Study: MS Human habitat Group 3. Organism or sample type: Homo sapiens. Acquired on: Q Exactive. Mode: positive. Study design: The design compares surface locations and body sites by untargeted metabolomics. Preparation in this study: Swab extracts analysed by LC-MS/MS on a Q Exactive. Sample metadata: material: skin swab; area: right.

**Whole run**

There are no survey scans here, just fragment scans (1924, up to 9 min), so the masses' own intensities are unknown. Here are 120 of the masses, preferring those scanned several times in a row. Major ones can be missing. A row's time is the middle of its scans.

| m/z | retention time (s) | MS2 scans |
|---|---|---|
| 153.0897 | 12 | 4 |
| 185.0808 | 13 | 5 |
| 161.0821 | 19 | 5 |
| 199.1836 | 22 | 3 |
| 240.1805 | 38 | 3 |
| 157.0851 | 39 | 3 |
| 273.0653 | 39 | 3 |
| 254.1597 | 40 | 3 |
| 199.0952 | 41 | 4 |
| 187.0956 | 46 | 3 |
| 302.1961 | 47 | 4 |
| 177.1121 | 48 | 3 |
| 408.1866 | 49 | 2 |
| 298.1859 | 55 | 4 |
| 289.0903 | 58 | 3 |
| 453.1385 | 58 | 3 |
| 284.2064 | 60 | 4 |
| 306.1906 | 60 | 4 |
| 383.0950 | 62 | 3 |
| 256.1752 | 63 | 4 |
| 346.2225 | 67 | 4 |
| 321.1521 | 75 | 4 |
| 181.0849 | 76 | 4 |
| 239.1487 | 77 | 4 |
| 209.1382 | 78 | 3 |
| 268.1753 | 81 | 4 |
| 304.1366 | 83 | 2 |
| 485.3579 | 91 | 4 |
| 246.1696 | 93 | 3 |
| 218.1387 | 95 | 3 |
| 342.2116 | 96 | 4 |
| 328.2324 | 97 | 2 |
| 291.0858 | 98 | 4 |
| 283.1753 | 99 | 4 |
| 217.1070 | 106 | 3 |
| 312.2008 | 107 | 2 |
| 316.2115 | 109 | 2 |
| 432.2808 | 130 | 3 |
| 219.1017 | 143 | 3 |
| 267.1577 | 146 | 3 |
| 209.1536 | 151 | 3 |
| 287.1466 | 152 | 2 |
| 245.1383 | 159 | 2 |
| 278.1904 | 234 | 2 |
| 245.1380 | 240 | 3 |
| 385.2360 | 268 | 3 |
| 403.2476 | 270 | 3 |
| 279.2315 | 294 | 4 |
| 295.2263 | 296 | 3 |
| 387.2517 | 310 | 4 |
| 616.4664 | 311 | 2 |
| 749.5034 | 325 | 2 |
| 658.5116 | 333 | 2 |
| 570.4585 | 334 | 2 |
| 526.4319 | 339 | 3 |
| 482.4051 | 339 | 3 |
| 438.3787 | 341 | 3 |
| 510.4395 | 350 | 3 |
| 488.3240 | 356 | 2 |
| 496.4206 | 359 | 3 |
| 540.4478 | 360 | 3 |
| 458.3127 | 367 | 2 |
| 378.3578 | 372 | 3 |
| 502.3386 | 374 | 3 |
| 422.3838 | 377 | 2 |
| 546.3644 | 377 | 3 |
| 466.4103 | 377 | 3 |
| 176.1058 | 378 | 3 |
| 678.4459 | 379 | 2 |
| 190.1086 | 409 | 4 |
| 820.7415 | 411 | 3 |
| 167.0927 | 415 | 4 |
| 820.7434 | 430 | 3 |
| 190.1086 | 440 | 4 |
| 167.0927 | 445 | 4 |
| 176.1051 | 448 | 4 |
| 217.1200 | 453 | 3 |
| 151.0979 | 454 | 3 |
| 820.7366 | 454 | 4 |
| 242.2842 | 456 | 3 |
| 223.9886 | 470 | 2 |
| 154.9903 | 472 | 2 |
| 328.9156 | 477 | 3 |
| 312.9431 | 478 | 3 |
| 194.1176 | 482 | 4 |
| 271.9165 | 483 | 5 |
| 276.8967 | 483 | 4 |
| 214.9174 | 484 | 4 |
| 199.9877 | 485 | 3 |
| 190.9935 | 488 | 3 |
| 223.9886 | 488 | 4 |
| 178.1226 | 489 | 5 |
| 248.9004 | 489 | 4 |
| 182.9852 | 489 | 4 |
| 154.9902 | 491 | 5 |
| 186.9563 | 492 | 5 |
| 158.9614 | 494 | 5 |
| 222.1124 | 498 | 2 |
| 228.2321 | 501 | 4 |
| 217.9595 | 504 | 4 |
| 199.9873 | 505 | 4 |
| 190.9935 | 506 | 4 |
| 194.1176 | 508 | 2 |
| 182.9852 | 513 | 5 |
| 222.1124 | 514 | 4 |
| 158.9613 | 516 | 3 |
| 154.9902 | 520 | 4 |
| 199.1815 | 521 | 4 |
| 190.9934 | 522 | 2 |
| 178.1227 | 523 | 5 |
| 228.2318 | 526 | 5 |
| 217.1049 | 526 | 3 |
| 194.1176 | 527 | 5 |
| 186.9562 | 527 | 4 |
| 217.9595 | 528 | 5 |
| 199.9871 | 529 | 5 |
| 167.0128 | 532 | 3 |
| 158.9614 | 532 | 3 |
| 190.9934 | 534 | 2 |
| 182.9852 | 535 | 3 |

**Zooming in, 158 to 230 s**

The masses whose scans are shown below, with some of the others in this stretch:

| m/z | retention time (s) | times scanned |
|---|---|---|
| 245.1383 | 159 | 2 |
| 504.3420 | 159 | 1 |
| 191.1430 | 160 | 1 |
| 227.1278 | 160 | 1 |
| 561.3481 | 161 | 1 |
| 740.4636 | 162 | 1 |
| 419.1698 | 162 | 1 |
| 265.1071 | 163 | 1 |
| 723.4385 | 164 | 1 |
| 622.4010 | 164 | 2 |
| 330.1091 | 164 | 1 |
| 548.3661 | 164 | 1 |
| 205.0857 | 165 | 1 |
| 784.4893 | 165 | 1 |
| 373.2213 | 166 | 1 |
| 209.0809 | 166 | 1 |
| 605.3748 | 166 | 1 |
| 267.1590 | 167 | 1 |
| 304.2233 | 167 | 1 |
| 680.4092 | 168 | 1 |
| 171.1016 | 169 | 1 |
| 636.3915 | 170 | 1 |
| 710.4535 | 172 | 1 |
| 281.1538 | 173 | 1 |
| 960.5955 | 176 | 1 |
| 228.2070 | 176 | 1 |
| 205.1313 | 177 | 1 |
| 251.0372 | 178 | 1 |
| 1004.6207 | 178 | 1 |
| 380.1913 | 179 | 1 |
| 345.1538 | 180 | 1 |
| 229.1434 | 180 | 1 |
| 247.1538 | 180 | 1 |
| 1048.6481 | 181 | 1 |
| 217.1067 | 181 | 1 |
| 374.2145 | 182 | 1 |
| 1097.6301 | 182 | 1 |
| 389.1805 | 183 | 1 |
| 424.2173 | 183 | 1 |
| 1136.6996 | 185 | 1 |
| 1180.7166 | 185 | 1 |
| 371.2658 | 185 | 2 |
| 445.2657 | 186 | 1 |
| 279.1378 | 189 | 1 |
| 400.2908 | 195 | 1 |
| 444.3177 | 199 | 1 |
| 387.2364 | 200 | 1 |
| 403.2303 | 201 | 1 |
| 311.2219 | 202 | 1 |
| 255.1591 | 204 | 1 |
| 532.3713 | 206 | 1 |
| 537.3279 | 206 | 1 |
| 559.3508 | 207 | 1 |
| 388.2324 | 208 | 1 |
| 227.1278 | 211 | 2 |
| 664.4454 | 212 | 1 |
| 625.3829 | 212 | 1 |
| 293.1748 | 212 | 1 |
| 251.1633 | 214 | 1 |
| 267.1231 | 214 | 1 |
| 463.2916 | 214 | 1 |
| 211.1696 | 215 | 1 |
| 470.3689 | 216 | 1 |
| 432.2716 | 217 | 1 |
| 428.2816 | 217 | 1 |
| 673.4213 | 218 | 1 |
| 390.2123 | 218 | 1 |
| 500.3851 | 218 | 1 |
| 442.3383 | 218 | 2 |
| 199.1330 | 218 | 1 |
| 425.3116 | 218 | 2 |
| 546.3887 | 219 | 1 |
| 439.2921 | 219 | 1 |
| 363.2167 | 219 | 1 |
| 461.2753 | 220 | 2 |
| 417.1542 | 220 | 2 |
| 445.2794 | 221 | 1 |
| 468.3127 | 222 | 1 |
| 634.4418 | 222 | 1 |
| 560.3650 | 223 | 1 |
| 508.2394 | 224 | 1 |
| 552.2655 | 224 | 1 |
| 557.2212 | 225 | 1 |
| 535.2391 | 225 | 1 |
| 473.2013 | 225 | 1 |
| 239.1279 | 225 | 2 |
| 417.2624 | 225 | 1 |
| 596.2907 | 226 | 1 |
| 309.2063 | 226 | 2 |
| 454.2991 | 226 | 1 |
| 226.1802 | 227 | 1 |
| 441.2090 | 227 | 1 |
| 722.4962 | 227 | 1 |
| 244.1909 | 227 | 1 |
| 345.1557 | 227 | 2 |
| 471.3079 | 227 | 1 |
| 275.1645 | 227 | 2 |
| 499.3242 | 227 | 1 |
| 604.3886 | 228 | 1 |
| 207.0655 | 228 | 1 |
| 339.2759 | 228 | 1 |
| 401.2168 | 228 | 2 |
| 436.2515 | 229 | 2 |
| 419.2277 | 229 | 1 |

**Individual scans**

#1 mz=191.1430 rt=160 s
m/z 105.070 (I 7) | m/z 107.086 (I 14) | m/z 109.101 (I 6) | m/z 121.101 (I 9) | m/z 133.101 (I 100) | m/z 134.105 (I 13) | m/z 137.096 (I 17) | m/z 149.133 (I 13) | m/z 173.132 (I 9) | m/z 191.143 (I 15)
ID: Composition C13H19O+; not identified further. (p = 1.00).
Assigned peaks: 105.070 C8H9+ loss of C5H10O | 107.086 C8H11+ loss of C5H8O | 109.101 C8H13+ loss of C5H6O | 121.101 C9H13+ loss of C4H6O | 137.096 C9H13O+ loss of C4H6 | 149.133 C11H17+ loss of C2H2O | 173.132 C13H17+ loss of H2O | 191.143 C13H19O+ precursor

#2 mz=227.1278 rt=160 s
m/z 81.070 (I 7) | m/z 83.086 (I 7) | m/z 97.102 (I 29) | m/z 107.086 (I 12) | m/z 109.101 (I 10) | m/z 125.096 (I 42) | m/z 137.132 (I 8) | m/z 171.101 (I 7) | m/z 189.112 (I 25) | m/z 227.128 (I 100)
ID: Composition C12H19O4+; not identified further. (p = 1.00).
Assigned peaks: 81.070 C6H9+ | 83.086 C6H11+ | 97.102 C7H13+ | 107.086 C8H11+ | 109.101 C8H13+ | 125.096 C8H13O+ | 137.132 C10H17+ loss of C2H2O4 | 171.101 C9H15O3+ loss of C3H4O | 189.112 C9H17O4+ loss of C3H2 | 227.128 C12H19O4+ precursor

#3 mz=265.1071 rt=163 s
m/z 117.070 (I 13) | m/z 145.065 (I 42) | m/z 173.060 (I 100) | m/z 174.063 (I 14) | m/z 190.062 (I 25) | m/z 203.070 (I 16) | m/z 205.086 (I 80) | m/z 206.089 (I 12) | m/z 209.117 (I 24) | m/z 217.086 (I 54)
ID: Composition C14H17O5+; not identified further. (p = 1.00).
Assigned peaks: 117.070 C9H9+ | 145.065 C10H9O+ | 173.060 C11H9O2+ loss of C3H8O3 | 190.062 C11H10O3+• | 203.070 C12H11O3+ loss of C2H6O2 | 205.086 C12H13O3+ loss of C2H4O2 | 209.117 C12H17O3+ loss of C2O2 | 217.086 C13H13O3+ loss of CH4O2

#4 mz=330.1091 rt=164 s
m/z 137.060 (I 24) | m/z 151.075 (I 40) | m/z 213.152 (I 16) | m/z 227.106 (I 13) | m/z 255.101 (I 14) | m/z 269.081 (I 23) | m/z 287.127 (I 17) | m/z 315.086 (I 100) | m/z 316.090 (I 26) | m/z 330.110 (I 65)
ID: Likely metal adduct ion. (p = 0.56)

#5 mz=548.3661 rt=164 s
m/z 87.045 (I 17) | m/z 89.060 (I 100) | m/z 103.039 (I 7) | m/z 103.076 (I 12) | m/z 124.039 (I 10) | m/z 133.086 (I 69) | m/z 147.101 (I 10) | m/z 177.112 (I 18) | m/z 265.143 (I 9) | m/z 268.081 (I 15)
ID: Ion C24H54NO12+, likely [M+NH4]+ of C24H50O12; structure open. (p = 0.90).
Assigned peaks: 87.045 C4H7O2+ | 89.060 C4H9O2+ | 103.039 C4H7O3+ | 103.076 C5H11O2+ | 147.101 C7H15O3+ | 265.143 C15H21O4+
Chance of each structure for C24H50O12 [M+NH4]+: CCOCCOCCOCCOCCOCCOCCOCCOCCOCCOCCOCCO (in silico) (0.13) | none of these (0.87)

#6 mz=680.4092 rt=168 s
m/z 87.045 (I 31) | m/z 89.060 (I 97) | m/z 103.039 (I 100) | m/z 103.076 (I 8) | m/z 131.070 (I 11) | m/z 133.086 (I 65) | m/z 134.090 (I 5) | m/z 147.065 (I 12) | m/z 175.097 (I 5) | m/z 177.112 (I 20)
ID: Ion C29H62NO16+, likely [M+NH4]+ of C29H58O16; structure open. (p = 0.78). Class: Carboxylic acids and derivatives.
Assigned peaks: 87.045 C4H7O2+ | 89.060 C4H9O2+ | 103.039 C4H7O3+ | 103.076 C5H11O2+ | 131.070 C6H11O3+ | 147.065 C6H11O4+ | 175.097 C8H15O4+
Chance of each structure for C29H58O16 [M+NH4]+: O=C(O)CCOCCOCCOCCOCCOCCOCCOCCOCCOCCOCCOCCOCCOCCO (0.21) | COC(=O)COCCOCCOCCOCCOCCOCCOCCOCCOCCOCCOCCOCCOCCO (0.11) | O=COCCOCCOCCOCCOCCOCCOCCOCCOCCOCCOCCOCCOCCOCCO (in silico) (0.04) | none of these (0.64)

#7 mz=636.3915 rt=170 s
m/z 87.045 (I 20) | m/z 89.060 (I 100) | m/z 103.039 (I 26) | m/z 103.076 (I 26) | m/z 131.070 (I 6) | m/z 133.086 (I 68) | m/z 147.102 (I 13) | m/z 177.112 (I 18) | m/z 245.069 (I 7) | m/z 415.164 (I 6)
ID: Low-mass fragments fit 103.076 C5H11O2+, 103.039 C4H7O3+, 89.060 C4H9O2+, 87.045 C4H7O2+. Possible markers: 89.060 (polyethylene glycol unit).

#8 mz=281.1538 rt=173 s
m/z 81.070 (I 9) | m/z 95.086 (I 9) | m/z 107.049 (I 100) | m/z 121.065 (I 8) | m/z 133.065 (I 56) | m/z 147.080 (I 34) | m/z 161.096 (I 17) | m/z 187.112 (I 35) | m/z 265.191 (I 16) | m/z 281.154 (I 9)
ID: Composition C19H21O2+; not identified further. (p = 0.98).
Assigned peaks: 81.070 C6H9+ | 95.086 C7H11+ | 107.049 C7H7O+ | 121.065 C8H9O+ | 133.065 C9H9O+ | 147.080 C10H11O+ | 161.096 C11H13O+ | 187.112 C13H15O+ loss of C6H6O | 281.154 C19H21O2+ precursor

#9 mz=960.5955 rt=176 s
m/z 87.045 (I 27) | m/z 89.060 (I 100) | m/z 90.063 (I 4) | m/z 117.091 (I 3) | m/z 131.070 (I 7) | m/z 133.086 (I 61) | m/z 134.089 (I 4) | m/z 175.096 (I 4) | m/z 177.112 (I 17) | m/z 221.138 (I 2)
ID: [M+NH4]+ of C42H86O22, probably OCCOCCOCCOCCOCCOCCOCCOCCOCCOCCOCCOCCOCCOCCOCCOCCOCCOCCOCCOCCOCCO. (p = 0.77).
Assigned peaks: 87.045 C4H7O2+ | 89.060 C4H9O2+ (*CCOCCO) | 131.070 C6H11O3+
Chance of each structure for C42H86O22 [M+NH4]+: OCCOCCOCCOCCOCCOCCOCCOCCOCCOCCOCCOCCOCCOCCOCCOCCOCCOCCOCCOCCOCCO (0.77) | none of these (0.23)

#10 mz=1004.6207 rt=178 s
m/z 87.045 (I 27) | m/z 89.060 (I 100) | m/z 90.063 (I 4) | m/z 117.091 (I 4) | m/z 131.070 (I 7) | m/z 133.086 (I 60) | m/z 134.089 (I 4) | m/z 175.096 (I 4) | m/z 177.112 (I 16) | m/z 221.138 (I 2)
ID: [M+NH4]+ of C44H90O23, probably OCCOCCOCCOCCOCCOCCOCCOCCOCCOCCOCCOCCOCCOCCOCCOCCOCCOCCOCCOCCOCCOCCO. (p = 0.75).
Assigned peaks: 87.045 C4H7O2+ | 89.060 C4H9O2+ (*CCOCCO) | 131.070 C6H11O3+ | 175.096 C8H15O4+
Chance of each structure for C44H90O23 [M+NH4]+: OCCOCCOCCOCCOCCOCCOCCOCCOCCOCCOCCOCCOCCOCCOCCOCCOCCOCCOCCOCCOCCOCCO (0.75) | none of these (0.25)

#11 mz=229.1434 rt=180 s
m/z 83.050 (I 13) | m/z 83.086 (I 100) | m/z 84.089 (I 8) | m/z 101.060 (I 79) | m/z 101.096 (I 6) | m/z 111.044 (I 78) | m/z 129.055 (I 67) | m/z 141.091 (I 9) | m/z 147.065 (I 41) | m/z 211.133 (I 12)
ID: Composition C12H21O4+; not identified further. (p = 1.00).
Assigned peaks: 83.050 C5H7O+ | 83.086 C6H11+ | 101.060 C5H9O2+ | 101.096 C6H13O+ | 111.044 C6H7O2+ | 129.055 C6H9O3+ | 141.091 C8H13O2+ loss of C4H8O2 | 147.065 C6H11O4+ loss of C6H10 | 211.133 C12H19O3+ loss of H2O
Chance of each structure for C12H20O4 [M+H]+: 1,8-dioxacyclotetradecane-2,7-dione, O=C1CCCCC(=O)OCCCCCCO1 (0.23) | CCC=CCCOC(=O)CCCCC(=O)O (in silico) (0.03) | none of these (0.74)

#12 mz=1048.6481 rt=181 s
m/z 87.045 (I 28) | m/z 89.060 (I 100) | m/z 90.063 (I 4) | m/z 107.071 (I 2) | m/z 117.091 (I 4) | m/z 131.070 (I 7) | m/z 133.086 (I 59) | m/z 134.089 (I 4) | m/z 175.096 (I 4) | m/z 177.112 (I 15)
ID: [M+NH4]+ of C46H94O24; best candidate, uncertain: OCCOCCOCCOCCOCCOCCOCCOCCOCCOCCOCCOCCOCCOCCOCCOCCOCCOCCOCCOCCOCCOCCOCCO. (p = 0.67).
Assigned peaks: 87.045 C4H7O2+ | 89.060 C4H9O2+ | 117.091 C6H13O2+ | 131.070 C6H11O3+ | 175.096 C8H15O4+
Chance of each structure for C46H94O24 [M+NH4]+: OCCOCCOCCOCCOCCOCCOCCOCCOCCOCCOCCOCCOCCOCCOCCOCCOCCOCCOCCOCCOCCOCCOCCO (0.67) | none of these (0.33)

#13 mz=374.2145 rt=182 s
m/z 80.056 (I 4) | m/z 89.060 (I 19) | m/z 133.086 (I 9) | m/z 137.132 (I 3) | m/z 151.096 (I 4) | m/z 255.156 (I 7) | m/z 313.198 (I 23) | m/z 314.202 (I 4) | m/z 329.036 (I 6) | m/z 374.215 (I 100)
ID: Low-mass fragments fit 137.132 C10H17+, 89.060 C4H9O2+. Possible markers: 89.060 (polyethylene glycol unit).

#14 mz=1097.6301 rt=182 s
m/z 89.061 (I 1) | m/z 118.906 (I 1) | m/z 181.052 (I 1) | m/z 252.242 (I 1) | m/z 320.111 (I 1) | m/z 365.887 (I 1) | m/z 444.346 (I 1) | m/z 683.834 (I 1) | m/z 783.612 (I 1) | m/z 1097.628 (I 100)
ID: Ion formula probably C48H98NaO25+. Another ion of the same compound would help confirm this.

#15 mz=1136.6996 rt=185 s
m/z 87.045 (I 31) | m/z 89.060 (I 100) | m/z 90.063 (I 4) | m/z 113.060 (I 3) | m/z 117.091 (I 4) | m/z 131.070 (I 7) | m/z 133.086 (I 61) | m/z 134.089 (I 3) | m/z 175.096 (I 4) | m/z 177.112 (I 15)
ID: [M+NH4]+ of C50H102O26; best candidate, uncertain: OCCOCCOCCOCCOCCOCCOCCOCCOCCOCCOCCOCCOCCOCCOCCOCCOCCOCCOCCOCCOCCOCCOCCOCCOCCO. (p = 0.67).
Assigned peaks: 87.045 C4H7O2+ | 89.060 C4H9O2+ | 131.070 C6H11O3+
Chance of each structure for C50H102O26 [M+NH4]+: OCCOCCOCCOCCOCCOCCOCCOCCOCCOCCOCCOCCOCCOCCOCCOCCOCCOCCOCCOCCOCCOCCOCCOCCOCCO (0.67) | none of these (0.33)

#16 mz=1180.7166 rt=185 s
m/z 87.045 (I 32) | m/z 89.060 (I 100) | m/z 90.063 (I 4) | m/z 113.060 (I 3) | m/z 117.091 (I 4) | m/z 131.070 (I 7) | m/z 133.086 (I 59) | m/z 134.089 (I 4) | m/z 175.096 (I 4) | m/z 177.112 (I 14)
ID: [M+NH4]+ of C52H106O27; best candidate, uncertain: OCCOCCOCCOCCOCCOCCOCCOCCOCCOCCOCCOCCOCCOCCOCCOCCOCCOCCOCCOCCOCCOCCOCCOCCOCCOCCO. (p = 0.56).
Assigned peaks: 87.045 C4H7O2+ | 89.060 C4H9O2+ | 131.070 C6H11O3+ | 175.096 C8H15O4+
Chance of each structure for C52H106O27 [M+NH4]+: OCCOCCOCCOCCOCCOCCOCCOCCOCCOCCOCCOCCOCCOCCOCCOCCOCCOCCOCCOCCOCCOCCOCCOCCOCCOCCO (0.56) | none of these (0.44)

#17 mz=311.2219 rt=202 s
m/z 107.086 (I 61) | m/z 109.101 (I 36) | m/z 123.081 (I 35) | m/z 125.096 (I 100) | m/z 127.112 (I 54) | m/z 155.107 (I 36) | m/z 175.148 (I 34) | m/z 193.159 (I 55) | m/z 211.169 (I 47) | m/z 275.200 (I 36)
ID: Composition C18H31O4+; not identified further. (p = 1.00).
Assigned peaks: 107.086 C8H11+ | 109.101 C8H13+ | 123.081 C8H11O+ | 125.096 C8H13O+ | 127.112 C8H15O+ | 155.107 C9H15O2+ | 175.148 C13H19+ | 193.159 C13H21O+ | 211.169 C13H23O2+ | 275.200 C18H27O2+ loss of 2 H2O

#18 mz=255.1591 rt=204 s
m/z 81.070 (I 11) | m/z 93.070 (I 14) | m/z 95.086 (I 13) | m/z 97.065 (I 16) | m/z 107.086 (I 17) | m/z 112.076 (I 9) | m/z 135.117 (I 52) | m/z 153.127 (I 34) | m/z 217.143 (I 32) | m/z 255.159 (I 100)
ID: Composition C14H23O4+; not identified further. (p = 0.97).
Assigned peaks: 81.070 C6H9+ | 93.070 C7H9+ | 95.086 C7H11+ | 97.065 C6H9O+ | 107.086 C8H11+ | 135.117 C10H15+ | 153.127 C10H17O+ | 217.143 C11H21O4+ loss of C3H2 | 255.159 C14H23O4+ precursor

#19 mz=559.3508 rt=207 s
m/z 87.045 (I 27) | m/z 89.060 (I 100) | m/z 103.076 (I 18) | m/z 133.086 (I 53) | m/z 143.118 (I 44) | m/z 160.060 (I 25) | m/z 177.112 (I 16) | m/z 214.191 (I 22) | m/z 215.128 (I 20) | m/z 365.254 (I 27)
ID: Ion formula probably C25H52NO12+. What was isolated is the M+1 isotope of that ion. (p = 0.63)

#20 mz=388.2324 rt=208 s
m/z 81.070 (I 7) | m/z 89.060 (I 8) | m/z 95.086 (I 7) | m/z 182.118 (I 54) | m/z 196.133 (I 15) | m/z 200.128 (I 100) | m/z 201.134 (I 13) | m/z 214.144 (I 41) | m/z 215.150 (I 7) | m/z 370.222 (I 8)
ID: Ion formula probably C19H34NO7+. This spectrum alone may not be enough to confirm it. (p = 0.58).
Assigned peaks: 81.070 C6H9+ | 89.060 C4H9O2+ | 95.086 C7H11+ | 182.118 C10H16NO2+ | 196.133 C11H18NO2+ | 200.128 C10H18NO3+ | 214.144 C11H20NO3+ | 370.222 C19H32NO6+ loss of H2O

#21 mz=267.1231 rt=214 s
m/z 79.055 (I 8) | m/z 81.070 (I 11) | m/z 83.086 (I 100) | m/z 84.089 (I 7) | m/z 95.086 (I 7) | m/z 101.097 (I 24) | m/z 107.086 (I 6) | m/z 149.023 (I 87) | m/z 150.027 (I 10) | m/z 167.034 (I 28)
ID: Ion C14H19O5+, likely [M+H]+ of C14H18O5; structure open. (p = 0.96).
Assigned peaks: 79.055 C6H7+ | 81.070 C6H9+ | 83.086 C6H11+ | 95.086 C7H11+ | 101.097 C6H13O+ | 107.086 C8H11+ | 149.023 C8H5O3+ | 167.034 C8H7O4+

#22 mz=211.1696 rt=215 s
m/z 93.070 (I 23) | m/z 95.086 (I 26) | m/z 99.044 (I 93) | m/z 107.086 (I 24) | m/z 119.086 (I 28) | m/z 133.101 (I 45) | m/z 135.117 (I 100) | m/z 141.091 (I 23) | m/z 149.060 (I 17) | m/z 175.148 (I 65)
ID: Ion C13H23O2+, likely [M+H]+ of C13H22O2; structure open. (p = 0.97).
Assigned peaks: 93.070 C7H9+ | 95.086 C7H11+ | 99.044 C5H7O2+ | 107.086 C8H11+ | 135.117 C10H15+ loss of C3H8O2 | 141.091 C8H13O2+ loss of C5H10 | 175.148 C13H19+ loss of 2 H2O

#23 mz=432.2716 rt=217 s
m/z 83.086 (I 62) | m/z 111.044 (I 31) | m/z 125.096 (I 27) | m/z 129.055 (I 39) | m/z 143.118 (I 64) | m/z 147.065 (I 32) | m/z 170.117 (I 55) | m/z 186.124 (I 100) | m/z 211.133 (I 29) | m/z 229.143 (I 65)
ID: Candidate ion formulas, none certain: C20H38N3O7+ 0.16. Low-mass fragments fit 111.044 C6H7O2+, 83.086 C6H11+.

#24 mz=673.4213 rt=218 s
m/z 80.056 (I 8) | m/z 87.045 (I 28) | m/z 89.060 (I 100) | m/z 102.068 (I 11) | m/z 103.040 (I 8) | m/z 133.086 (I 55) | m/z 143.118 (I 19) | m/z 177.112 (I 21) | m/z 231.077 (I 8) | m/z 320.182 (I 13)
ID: Low-mass fragments fit 89.060 C4H9O2+, 87.045 C4H7O2+. Possible markers: 89.060 (polyethylene glycol unit).

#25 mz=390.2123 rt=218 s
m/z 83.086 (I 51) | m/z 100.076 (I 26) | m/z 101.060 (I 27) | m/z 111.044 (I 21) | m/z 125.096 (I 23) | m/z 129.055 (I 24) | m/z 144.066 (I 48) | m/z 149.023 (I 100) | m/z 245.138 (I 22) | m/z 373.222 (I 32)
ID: Ion C18H32NO8+, likely [M+H]+ of C18H31NO8; structure open. (p = 0.80).
Assigned peaks: 83.086 C6H11+ | 100.076 C5H10NO+ | 101.060 C5H9O2+ | 111.044 C6H7O2+ | 125.096 C8H13O+ | 129.055 C6H9O3+ | 144.066 C6H10NO3+ | 149.023 C8H5O3+ | 245.138 C12H21O5+

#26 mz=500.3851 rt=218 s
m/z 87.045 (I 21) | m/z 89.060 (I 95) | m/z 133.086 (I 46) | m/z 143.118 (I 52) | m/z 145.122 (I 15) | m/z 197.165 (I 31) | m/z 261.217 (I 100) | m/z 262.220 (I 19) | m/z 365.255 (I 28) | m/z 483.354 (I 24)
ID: Low-mass fragments fit 89.060 C4H9O2+, 87.045 C4H7O2+. Possible markers: 89.060 (polyethylene glycol unit).

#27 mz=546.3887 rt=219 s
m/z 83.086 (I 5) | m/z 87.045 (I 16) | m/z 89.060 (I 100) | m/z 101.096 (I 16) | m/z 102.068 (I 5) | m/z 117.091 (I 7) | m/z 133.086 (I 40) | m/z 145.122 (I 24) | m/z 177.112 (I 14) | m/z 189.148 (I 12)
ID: Candidate ion formulas, none certain: C27H58NNaO6P+ 0.24. Low-mass fragments fit 117.091 C6H13O2+, 101.096 C6H13O+, 89.060 C4H9O2+, 87.045 C4H7O2+, 83.086 C6H11+. Possible markers: 89.060 (polyethylene glycol unit).

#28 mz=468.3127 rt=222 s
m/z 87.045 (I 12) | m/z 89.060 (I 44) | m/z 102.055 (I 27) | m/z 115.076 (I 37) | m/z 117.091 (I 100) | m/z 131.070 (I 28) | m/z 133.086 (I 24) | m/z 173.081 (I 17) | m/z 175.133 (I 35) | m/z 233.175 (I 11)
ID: Low-mass fragments fit 117.091 C6H13O2+, 115.076 C6H11O2+, 102.055 C4H8NO2+, 89.060 C4H9O2+, 87.045 C4H7O2+. Possible markers: 89.060 (polyethylene glycol unit).

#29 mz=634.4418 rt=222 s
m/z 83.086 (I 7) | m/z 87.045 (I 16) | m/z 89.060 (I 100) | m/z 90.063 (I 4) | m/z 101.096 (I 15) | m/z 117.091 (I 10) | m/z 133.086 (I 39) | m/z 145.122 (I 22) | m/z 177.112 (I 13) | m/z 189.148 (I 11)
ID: Candidate ion formulas, none certain: C35H60N3O7+ 0.11. Low-mass fragments fit 117.091 C6H13O2+, 101.096 C6H13O+, 89.060 C4H9O2+, 87.045 C4H7O2+, 83.086 C6H11+. Possible markers: 89.060 (polyethylene glycol unit).

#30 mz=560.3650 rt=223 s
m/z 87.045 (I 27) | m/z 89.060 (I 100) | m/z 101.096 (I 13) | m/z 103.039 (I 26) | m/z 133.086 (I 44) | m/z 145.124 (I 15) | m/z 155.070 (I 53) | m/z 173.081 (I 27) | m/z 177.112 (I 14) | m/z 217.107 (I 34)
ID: Ion formula probably C25H54NO12+. This spectrum alone may not be enough to confirm it. (p = 0.56).
Assigned peaks: 87.045 C4H7O2+ | 89.060 C4H9O2+ | 101.096 C6H13O+ | 103.039 C4H7O3+ | 155.070 C8H11O3+ | 173.081 C8H13O4+ | 217.107 C10H17O5+

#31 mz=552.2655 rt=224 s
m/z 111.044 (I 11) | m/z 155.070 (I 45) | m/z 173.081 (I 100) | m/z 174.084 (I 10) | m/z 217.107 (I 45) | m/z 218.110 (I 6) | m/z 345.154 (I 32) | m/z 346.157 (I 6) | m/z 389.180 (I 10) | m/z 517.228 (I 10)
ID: Ion C24H42NO13+, likely [M+NH4]+ of C24H38O13; structure open. (p = 0.98). Class: Carboxylic acids and derivatives.
Assigned peaks: 111.044 C6H7O2+ | 155.070 C8H11O3+ | 173.081 C8H13O4+ | 217.107 C10H17O5+ | 345.154 C16H25O8+ | 389.180 C18H29O9+ | 517.228 C24H37O12+ loss of H2O + NH3
Chance of each structure for C24H38O13 [M+NH4]+: O=C(O)CCCCC(=O)OCCOC(=O)CCCCC(=O)OCCOC(=O)CCCCC(=O)OCCO (in silico) (0.08) | O=C(O)CCCCC(=O)OCCOCCOC(=O)CCCCC(=O)OCCOC(=O)CCCCC(=O)O (in silico) (0.03) | none of these (0.89)

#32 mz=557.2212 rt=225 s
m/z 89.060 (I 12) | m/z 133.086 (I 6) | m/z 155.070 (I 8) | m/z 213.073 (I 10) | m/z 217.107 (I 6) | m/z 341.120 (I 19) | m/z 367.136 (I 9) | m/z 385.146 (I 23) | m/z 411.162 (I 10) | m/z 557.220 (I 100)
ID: Elutes with scan 31, and the two masses fit one molecule, C24H38O13, as [M+NH4]+ there and [M+Na]+ here. So this ion is probably C24H38NaO13+.
Assigned peaks: 89.060 C4H9O2+ | 155.070 C8H11O3+ | 213.073 C8H14NaO5+ | 217.107 C10H17O5+ | 341.120 C14H22NaO8+ | 367.136 C16H24NaO8+ | 385.146 C16H26NaO9+ | 411.162 C18H28NaO9+ | 557.220 C24H38NaO13+ precursor
Chance of each structure for C24H38O13 [M+Na]+: O=C(O)CCCCC(=O)OCCOC(=O)CCCCC(=O)OCCOC(=O)CCCCC(=O)OCCO (in silico) (0.14) | none of these (0.86)

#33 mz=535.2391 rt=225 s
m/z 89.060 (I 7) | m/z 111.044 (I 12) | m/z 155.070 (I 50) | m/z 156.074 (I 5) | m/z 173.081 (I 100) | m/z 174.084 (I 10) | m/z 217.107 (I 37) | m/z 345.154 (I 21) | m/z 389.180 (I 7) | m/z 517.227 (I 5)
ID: Comes out with scan 31, and the two masses fit one molecule, C24H38O13, as [M+NH4]+ there and [M+H]+ here. The ion is then C24H39O13+.
Assigned peaks: 89.060 C4H9O2+ | 111.044 C6H7O2+ | 155.070 C8H11O3+ | 173.081 C8H13O4+ | 217.107 C10H17O5+ | 345.154 C16H25O8+ | 389.180 C18H29O9+ | 517.227 C24H37O12+ loss of H2O
Chance of each structure for C24H38O13 [M+H]+: O=C(O)CCCCC(=O)OCCOCCOC(=O)CCCCC(=O)OCCOC(=O)CCCCC(=O)O (in silico) (0.10) | none of these (0.90)

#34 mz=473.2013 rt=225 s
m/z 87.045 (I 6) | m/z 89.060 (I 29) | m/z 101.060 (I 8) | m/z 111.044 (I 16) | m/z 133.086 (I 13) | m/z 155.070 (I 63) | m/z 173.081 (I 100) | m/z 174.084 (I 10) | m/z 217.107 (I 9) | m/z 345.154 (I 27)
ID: Ion formula probably C22H33O11+. (p = 0.77).
Assigned peaks: 87.045 C4H7O2+ | 89.060 C4H9O2+ | 101.060 C5H9O2+ | 111.044 C6H7O2+ | 155.070 C8H11O3+ | 173.081 C8H13O4+ | 217.107 C10H17O5+ | 345.154 C16H25O8+

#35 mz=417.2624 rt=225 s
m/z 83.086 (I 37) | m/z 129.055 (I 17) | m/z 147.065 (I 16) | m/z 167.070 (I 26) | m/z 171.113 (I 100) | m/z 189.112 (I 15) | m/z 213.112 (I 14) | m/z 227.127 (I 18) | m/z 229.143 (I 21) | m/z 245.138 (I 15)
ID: Low-mass fragments fit 83.086 C6H11+.

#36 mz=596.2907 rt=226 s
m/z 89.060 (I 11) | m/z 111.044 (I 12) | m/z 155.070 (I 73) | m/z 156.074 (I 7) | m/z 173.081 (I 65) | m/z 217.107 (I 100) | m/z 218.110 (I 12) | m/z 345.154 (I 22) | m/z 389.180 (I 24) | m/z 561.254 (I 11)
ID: Ion C26H46NO14+, likely [M+NH4]+ of C26H42O14; structure open. (p = 0.91).
Assigned peaks: 89.060 C4H9O2+ | 111.044 C6H7O2+ | 155.070 C8H11O3+ | 173.081 C8H13O4+ | 217.107 C10H17O5+ | 345.154 C16H25O8+ | 389.180 C18H29O9+ | 561.254 C26H41O13+ loss of H2O + NH3
Chance of each structure for C26H42O14 [M+NH4]+: O=C(O)CCCCC(=O)OCCOCCOC(=O)CCCCC(=O)OCCOCCOC(=O)CCCCC(=O)O (in silico) (0.19) | none of these (0.81)

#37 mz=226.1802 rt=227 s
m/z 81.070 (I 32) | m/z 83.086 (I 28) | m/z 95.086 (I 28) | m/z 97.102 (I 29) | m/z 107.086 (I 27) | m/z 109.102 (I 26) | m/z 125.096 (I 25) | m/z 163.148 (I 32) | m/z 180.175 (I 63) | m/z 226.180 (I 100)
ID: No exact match. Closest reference: Brassylic acid, O=C(O)CCCCCCCCCCCC(=O)O ([M+H-H2O]+ 227.1642), shifted by -0.9840 (+HN -O). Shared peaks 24, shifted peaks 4. Ion formula C13H24NO2+. The link is tentative.
Assigned peaks: 81.070 C6H9+ | 83.086 C6H11+ | 95.086 C7H11+ | 97.102 C7H13+ | 107.086 C8H11+ | 109.102 C8H13+ | 125.096 C8H13O+ | 163.148 C12H19+ loss of CH5NO2 | 180.175 C12H22N+ loss of CH2O2 | 226.180 C13H24NO2+ precursor

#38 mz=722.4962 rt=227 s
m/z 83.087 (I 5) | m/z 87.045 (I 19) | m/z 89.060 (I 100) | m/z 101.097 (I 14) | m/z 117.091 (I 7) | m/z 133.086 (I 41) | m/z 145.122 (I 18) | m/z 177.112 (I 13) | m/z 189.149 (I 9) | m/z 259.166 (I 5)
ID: Low-mass fragments fit 117.091 C6H13O2+, 101.097 C6H13O+, 89.060 C4H9O2+, 87.045 C4H7O2+. Possible markers: 89.060 (polyethylene glycol unit).

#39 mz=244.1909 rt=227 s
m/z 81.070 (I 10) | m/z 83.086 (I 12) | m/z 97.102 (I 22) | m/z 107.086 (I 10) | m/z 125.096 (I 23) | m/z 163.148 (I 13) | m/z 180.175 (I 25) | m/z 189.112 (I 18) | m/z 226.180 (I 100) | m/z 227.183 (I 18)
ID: Ion C13H26NO3+, likely [M+H]+ of C13H25NO3; structure open. (p = 0.95).
Assigned peaks: 81.070 C6H9+ | 83.086 C6H11+ | 97.102 C7H13+ | 107.086 C8H11+ | 125.096 C8H13O+ | 163.148 C12H19+ | 180.175 C12H22N+ loss of CH2O2 + H2O | 226.180 C13H24NO2+ loss of H2O
Chance of each structure for C13H25NO3 [M+H]+: 13-amino-13-oxotridecanoic acid, NC(=O)CCCCCCCCCCCC(=O)O (in silico) (0.21) | none of these (0.79)

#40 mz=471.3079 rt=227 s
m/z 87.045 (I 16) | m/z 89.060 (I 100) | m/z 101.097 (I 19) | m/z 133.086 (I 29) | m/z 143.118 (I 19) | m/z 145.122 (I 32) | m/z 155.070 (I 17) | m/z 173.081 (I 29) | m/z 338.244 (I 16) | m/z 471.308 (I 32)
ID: Ion formula probably C24H43N2O7+. A better scan would help confirm this. (p = 0.68).
Assigned peaks: 87.045 C4H7O2+ | 101.097 C6H13O+ | 143.118 C7H15N2O+ | 145.122 C8H17O2+ | 155.070 C8H11O3+ | 173.081 C8H13O4+ | 471.308 C24H43N2O7+ precursor

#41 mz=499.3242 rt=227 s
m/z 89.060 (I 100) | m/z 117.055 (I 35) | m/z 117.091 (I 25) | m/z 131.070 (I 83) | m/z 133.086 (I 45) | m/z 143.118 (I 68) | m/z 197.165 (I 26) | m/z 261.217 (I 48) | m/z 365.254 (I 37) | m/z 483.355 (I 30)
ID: Low-mass fragments fit 117.091 C6H13O2+, 117.055 C5H9O3+, 89.060 C4H9O2+. Possible markers: 89.060 (polyethylene glycol unit).

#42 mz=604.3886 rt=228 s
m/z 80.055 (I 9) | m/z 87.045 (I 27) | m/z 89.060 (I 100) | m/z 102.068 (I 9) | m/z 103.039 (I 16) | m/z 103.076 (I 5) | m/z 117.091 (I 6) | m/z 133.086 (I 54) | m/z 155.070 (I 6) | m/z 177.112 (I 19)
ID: Ion C27H58NO13+, likely [M+NH4]+ of C27H54O13; structure open. (p = 0.92).
Assigned peaks: 87.045 C4H7O2+ | 89.060 C4H9O2+ | 103.039 C4H7O3+ | 103.076 C5H11O2+ | 117.091 C6H13O2+ | 155.070 C8H11O3+
Chance of each structure for C27H54O13 [M+NH4]+: COCCOCCOCCOCCOCCOCCOCCOCCOCCOCCOCC(=O)OC(C)(C)C (0.10) | none of these (0.90)

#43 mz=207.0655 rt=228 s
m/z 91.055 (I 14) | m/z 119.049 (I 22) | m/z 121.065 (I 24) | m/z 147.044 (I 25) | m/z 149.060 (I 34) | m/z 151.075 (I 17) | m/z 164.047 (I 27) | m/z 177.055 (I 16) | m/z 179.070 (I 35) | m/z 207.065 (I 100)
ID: Composition C11H11O4+; not identified further. (p = 1.00).
Assigned peaks: 91.055 C7H7+ | 119.049 C8H7O+ loss of C3H4O3 | 121.065 C8H9O+ loss of C3H2O3 | 147.044 C9H7O2+ loss of C2H4O2 | 149.060 C9H9O2+ loss of C2H2O2 | 151.075 C9H11O2+ loss of C2O2 | 164.047 C9H8O3+• | 177.055 C10H9O3+ loss of CH2O | 179.070 C10H11O3+ loss of CO | 207.065 C11H11O4+ precursor

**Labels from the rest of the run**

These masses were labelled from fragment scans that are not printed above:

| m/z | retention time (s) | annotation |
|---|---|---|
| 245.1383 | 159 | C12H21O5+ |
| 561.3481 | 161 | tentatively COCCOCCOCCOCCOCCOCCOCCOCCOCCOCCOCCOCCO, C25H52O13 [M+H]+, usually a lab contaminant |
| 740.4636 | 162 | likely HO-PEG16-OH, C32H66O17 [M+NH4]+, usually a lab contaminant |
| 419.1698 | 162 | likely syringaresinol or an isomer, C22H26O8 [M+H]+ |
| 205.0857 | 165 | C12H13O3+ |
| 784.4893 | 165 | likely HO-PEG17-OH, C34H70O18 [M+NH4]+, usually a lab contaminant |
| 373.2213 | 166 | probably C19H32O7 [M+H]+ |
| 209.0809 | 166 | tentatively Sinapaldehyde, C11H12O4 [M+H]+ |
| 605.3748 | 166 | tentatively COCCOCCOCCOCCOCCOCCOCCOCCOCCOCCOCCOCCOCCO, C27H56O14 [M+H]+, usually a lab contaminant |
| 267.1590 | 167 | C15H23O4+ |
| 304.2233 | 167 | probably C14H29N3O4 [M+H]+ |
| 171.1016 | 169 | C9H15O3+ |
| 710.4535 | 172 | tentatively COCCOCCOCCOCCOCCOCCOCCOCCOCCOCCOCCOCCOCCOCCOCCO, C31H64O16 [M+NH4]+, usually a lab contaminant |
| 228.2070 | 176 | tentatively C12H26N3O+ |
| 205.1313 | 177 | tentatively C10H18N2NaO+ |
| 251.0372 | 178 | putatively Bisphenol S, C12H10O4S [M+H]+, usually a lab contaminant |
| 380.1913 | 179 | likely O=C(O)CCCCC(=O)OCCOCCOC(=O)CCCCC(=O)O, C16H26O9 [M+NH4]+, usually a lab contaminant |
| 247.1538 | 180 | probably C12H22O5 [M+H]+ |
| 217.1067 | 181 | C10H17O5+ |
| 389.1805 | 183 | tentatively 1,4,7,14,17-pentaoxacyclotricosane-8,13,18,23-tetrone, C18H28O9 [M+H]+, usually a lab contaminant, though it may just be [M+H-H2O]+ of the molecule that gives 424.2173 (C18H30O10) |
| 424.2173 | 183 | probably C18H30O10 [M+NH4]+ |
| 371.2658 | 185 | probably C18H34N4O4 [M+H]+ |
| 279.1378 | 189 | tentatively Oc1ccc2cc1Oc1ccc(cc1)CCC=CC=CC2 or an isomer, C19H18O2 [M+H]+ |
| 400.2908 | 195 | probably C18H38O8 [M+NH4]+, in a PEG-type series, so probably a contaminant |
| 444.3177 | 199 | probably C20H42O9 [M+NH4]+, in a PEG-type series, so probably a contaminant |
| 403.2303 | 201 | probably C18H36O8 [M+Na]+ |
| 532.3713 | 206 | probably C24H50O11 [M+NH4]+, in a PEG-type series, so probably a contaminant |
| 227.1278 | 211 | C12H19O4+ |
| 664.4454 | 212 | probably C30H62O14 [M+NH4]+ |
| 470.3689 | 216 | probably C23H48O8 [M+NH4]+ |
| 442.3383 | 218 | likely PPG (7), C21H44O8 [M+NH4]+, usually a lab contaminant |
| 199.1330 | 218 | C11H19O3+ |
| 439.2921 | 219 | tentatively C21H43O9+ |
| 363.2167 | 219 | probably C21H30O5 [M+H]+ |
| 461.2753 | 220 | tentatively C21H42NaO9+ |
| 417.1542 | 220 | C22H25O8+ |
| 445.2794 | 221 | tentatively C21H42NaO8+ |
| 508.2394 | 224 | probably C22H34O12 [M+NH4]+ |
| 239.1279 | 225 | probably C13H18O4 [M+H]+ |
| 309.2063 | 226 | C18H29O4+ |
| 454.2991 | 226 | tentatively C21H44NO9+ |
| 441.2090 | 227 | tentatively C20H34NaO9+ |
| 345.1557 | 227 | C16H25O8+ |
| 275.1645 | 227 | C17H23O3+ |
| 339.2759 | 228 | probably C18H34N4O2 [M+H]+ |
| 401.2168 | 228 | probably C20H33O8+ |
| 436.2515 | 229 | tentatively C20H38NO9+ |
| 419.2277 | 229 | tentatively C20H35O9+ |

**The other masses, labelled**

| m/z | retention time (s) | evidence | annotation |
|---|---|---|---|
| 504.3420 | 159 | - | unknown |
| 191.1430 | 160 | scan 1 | C13H19O+ |
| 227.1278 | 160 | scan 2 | C12H19O4+ |
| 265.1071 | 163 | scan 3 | C14H17O5+ |
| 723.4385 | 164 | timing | probably [M+H]+ of the molecule that gives 740.4636 (likely HO-PEG16-OH), usually a lab contaminant |
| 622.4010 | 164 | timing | probably [M+NH4]+ of the molecule that gives 605.3748 (tentatively COCCOCCOCCOCCOCCOCCOCCOCCOCCOCCOCCOCCOCCO), usually a lab contaminant |
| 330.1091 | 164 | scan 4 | probably a metal adduct ion |
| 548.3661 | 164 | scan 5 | probably C24H50O12 [M+NH4]+ |
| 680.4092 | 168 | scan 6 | probably C29H58O16 [M+NH4]+ |
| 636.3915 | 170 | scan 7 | unknown |
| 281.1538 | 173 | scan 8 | C19H21O2+ |
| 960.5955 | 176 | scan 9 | likely OCCOCCOCCOCCOCCOCCOCCOCCOCCOCCOCCOCCOCCOCCOCCOCCOCCOCCOCCOCCOCCO, C42H86O22 [M+NH4]+, usually a lab contaminant |
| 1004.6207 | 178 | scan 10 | likely OCCOCCOCCOCCOCCOCCOCCOCCOCCOCCOCCOCCOCCOCCOCCOCCOCCOCCOCCOCCOCCOCCO, C44H90O23 [M+NH4]+, usually a lab contaminant |
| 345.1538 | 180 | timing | probably [M+H-H2O]+ of the molecule that gives 380.1913 (likely O=C(O)CCCCC(=O)OCCOCCOC(=O)CCCCC(=O)O), usually a lab contaminant |
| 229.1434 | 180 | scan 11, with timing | probably [M+H-H2O]+ of the molecule that gives 247.1538 (C12H22O5) |
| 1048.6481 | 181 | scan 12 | tentatively OCCOCCOCCOCCOCCOCCOCCOCCOCCOCCOCCOCCOCCOCCOCCOCCOCCOCCOCCOCCOCCOCCOCCO, C46H94O24 [M+NH4]+, usually a lab contaminant |
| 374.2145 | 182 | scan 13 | unknown |
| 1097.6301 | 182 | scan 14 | tentatively C48H98NaO25+ |
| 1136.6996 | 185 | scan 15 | tentatively OCCOCCOCCOCCOCCOCCOCCOCCOCCOCCOCCOCCOCCOCCOCCOCCOCCOCCOCCOCCOCCOCCOCCOCCOCCO, C50H102O26 [M+NH4]+, usually a lab contaminant |
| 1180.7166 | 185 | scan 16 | tentatively OCCOCCOCCOCCOCCOCCOCCOCCOCCOCCOCCOCCOCCOCCOCCOCCOCCOCCOCCOCCOCCOCCOCCOCCOCCOCCO, C52H106O27 [M+NH4]+, usually a lab contaminant |
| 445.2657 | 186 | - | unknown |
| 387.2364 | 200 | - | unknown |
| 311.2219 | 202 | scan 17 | C18H31O4+ |
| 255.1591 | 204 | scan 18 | C14H23O4+ |
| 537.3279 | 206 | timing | probably [M+Na]+ of the molecule that gives 532.3713 (C24H50O11), in a PEG-type series, so probably a contaminant |
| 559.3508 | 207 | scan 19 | perhaps an isotope peak of C25H52NO12+ |
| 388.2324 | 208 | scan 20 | tentatively C19H34NO7+ |
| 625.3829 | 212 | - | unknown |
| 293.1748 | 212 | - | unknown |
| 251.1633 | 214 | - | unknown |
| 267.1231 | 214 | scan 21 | probably C14H18O5 [M+H]+ |
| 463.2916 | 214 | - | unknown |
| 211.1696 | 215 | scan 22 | probably C13H22O2 [M+H]+ |
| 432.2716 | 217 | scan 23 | unknown |
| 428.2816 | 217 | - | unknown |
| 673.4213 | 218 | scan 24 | unknown |
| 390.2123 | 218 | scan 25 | probably C18H31NO8 [M+H]+ |
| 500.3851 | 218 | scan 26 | unknown |
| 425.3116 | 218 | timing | probably [M+H]+ of the molecule that gives 442.3383 (likely PPG (7)), usually a lab contaminant |
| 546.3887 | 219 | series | probably an ethoxylated polymer, one of a series with steps of C2H4O |
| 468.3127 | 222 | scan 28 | unknown |
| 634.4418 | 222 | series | probably an ethoxylated polymer, one of a series with steps of C2H4O |
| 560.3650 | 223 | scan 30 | tentatively C25H54NO12+ |
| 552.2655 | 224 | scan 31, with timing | probably [M+NH4]+ of the molecule that gives 535.2391 (C24H38O13) |
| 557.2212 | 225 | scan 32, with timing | probably [M+Na]+ of the molecule that gives 535.2391 (C24H38O13) |
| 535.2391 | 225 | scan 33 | probably C24H38O13 [M+H]+ |
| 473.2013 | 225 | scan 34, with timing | probably [M+H-H2O]+ of the molecule that gives 508.2394 (C22H34O12) |
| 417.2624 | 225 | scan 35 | unknown |
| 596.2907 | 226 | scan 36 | probably C26H42O14 [M+NH4]+ |
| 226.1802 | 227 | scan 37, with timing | probably [M+H-H2O]+ of the molecule that gives 244.1909 (C13H25NO3) |
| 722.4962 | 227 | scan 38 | unknown |
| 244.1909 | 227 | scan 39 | probably C13H25NO3 [M+H]+ |
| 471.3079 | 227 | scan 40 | tentatively C24H43N2O7+ |
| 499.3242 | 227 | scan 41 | unknown |
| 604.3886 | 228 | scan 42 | probably C27H54O13 [M+NH4]+ |
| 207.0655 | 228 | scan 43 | C11H11O4+ |

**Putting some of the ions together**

- At 162 s, 2 masses probably come from one molecule, likely HO-PEG16-OH (C32H66O17), usually a lab contaminant: 740.4636 [M+NH4]+ and 723.4385 [M+H]+.
- At 166 s, 2 masses probably come from one molecule, tentatively COCCOCCOCCOCCOCCOCCOCCOCCOCCOCCOCCOCCOCCO (C27H56O14), usually a lab contaminant: 605.3748 [M+H]+ and 622.4010 [M+NH4]+.
- At 179 s, 2 masses probably come from one molecule, likely O=C(O)CCCCC(=O)OCCOCCOC(=O)CCCCC(=O)O (C16H26O9), usually a lab contaminant: 380.1913 [M+NH4]+ and 345.1538 [M+H-H2O]+.
- At 180 s, 2 masses probably come from one molecule, C12H22O5: 247.1538 [M+H]+ and 229.1434 [M+H-H2O]+.
- At 206 s, 2 masses probably come from one molecule, C24H50O11, in a PEG-type series, so probably a contaminant: 532.3713 [M+NH4]+ and 537.3279 [M+Na]+.
- At 218 s, 2 masses probably come from one molecule, likely PPG (7) (C21H44O8), usually a lab contaminant: 442.3383 [M+NH4]+ and 425.3116 [M+H]+.
- At 224 s, 2 masses probably come from one molecule, C22H34O12: 508.2394 [M+NH4]+ and 473.2013 [M+H-H2O]+.
- At 225 s, 3 masses probably come from one molecule, C24H38O13: 535.2391 [M+H]+, 557.2212 [M+Na]+ and 552.2655 [M+NH4]+.
- At 227 s, 2 masses probably come from one molecule, C13H25NO3: 244.1909 [M+H]+ and 226.1802 [M+H-H2O]+.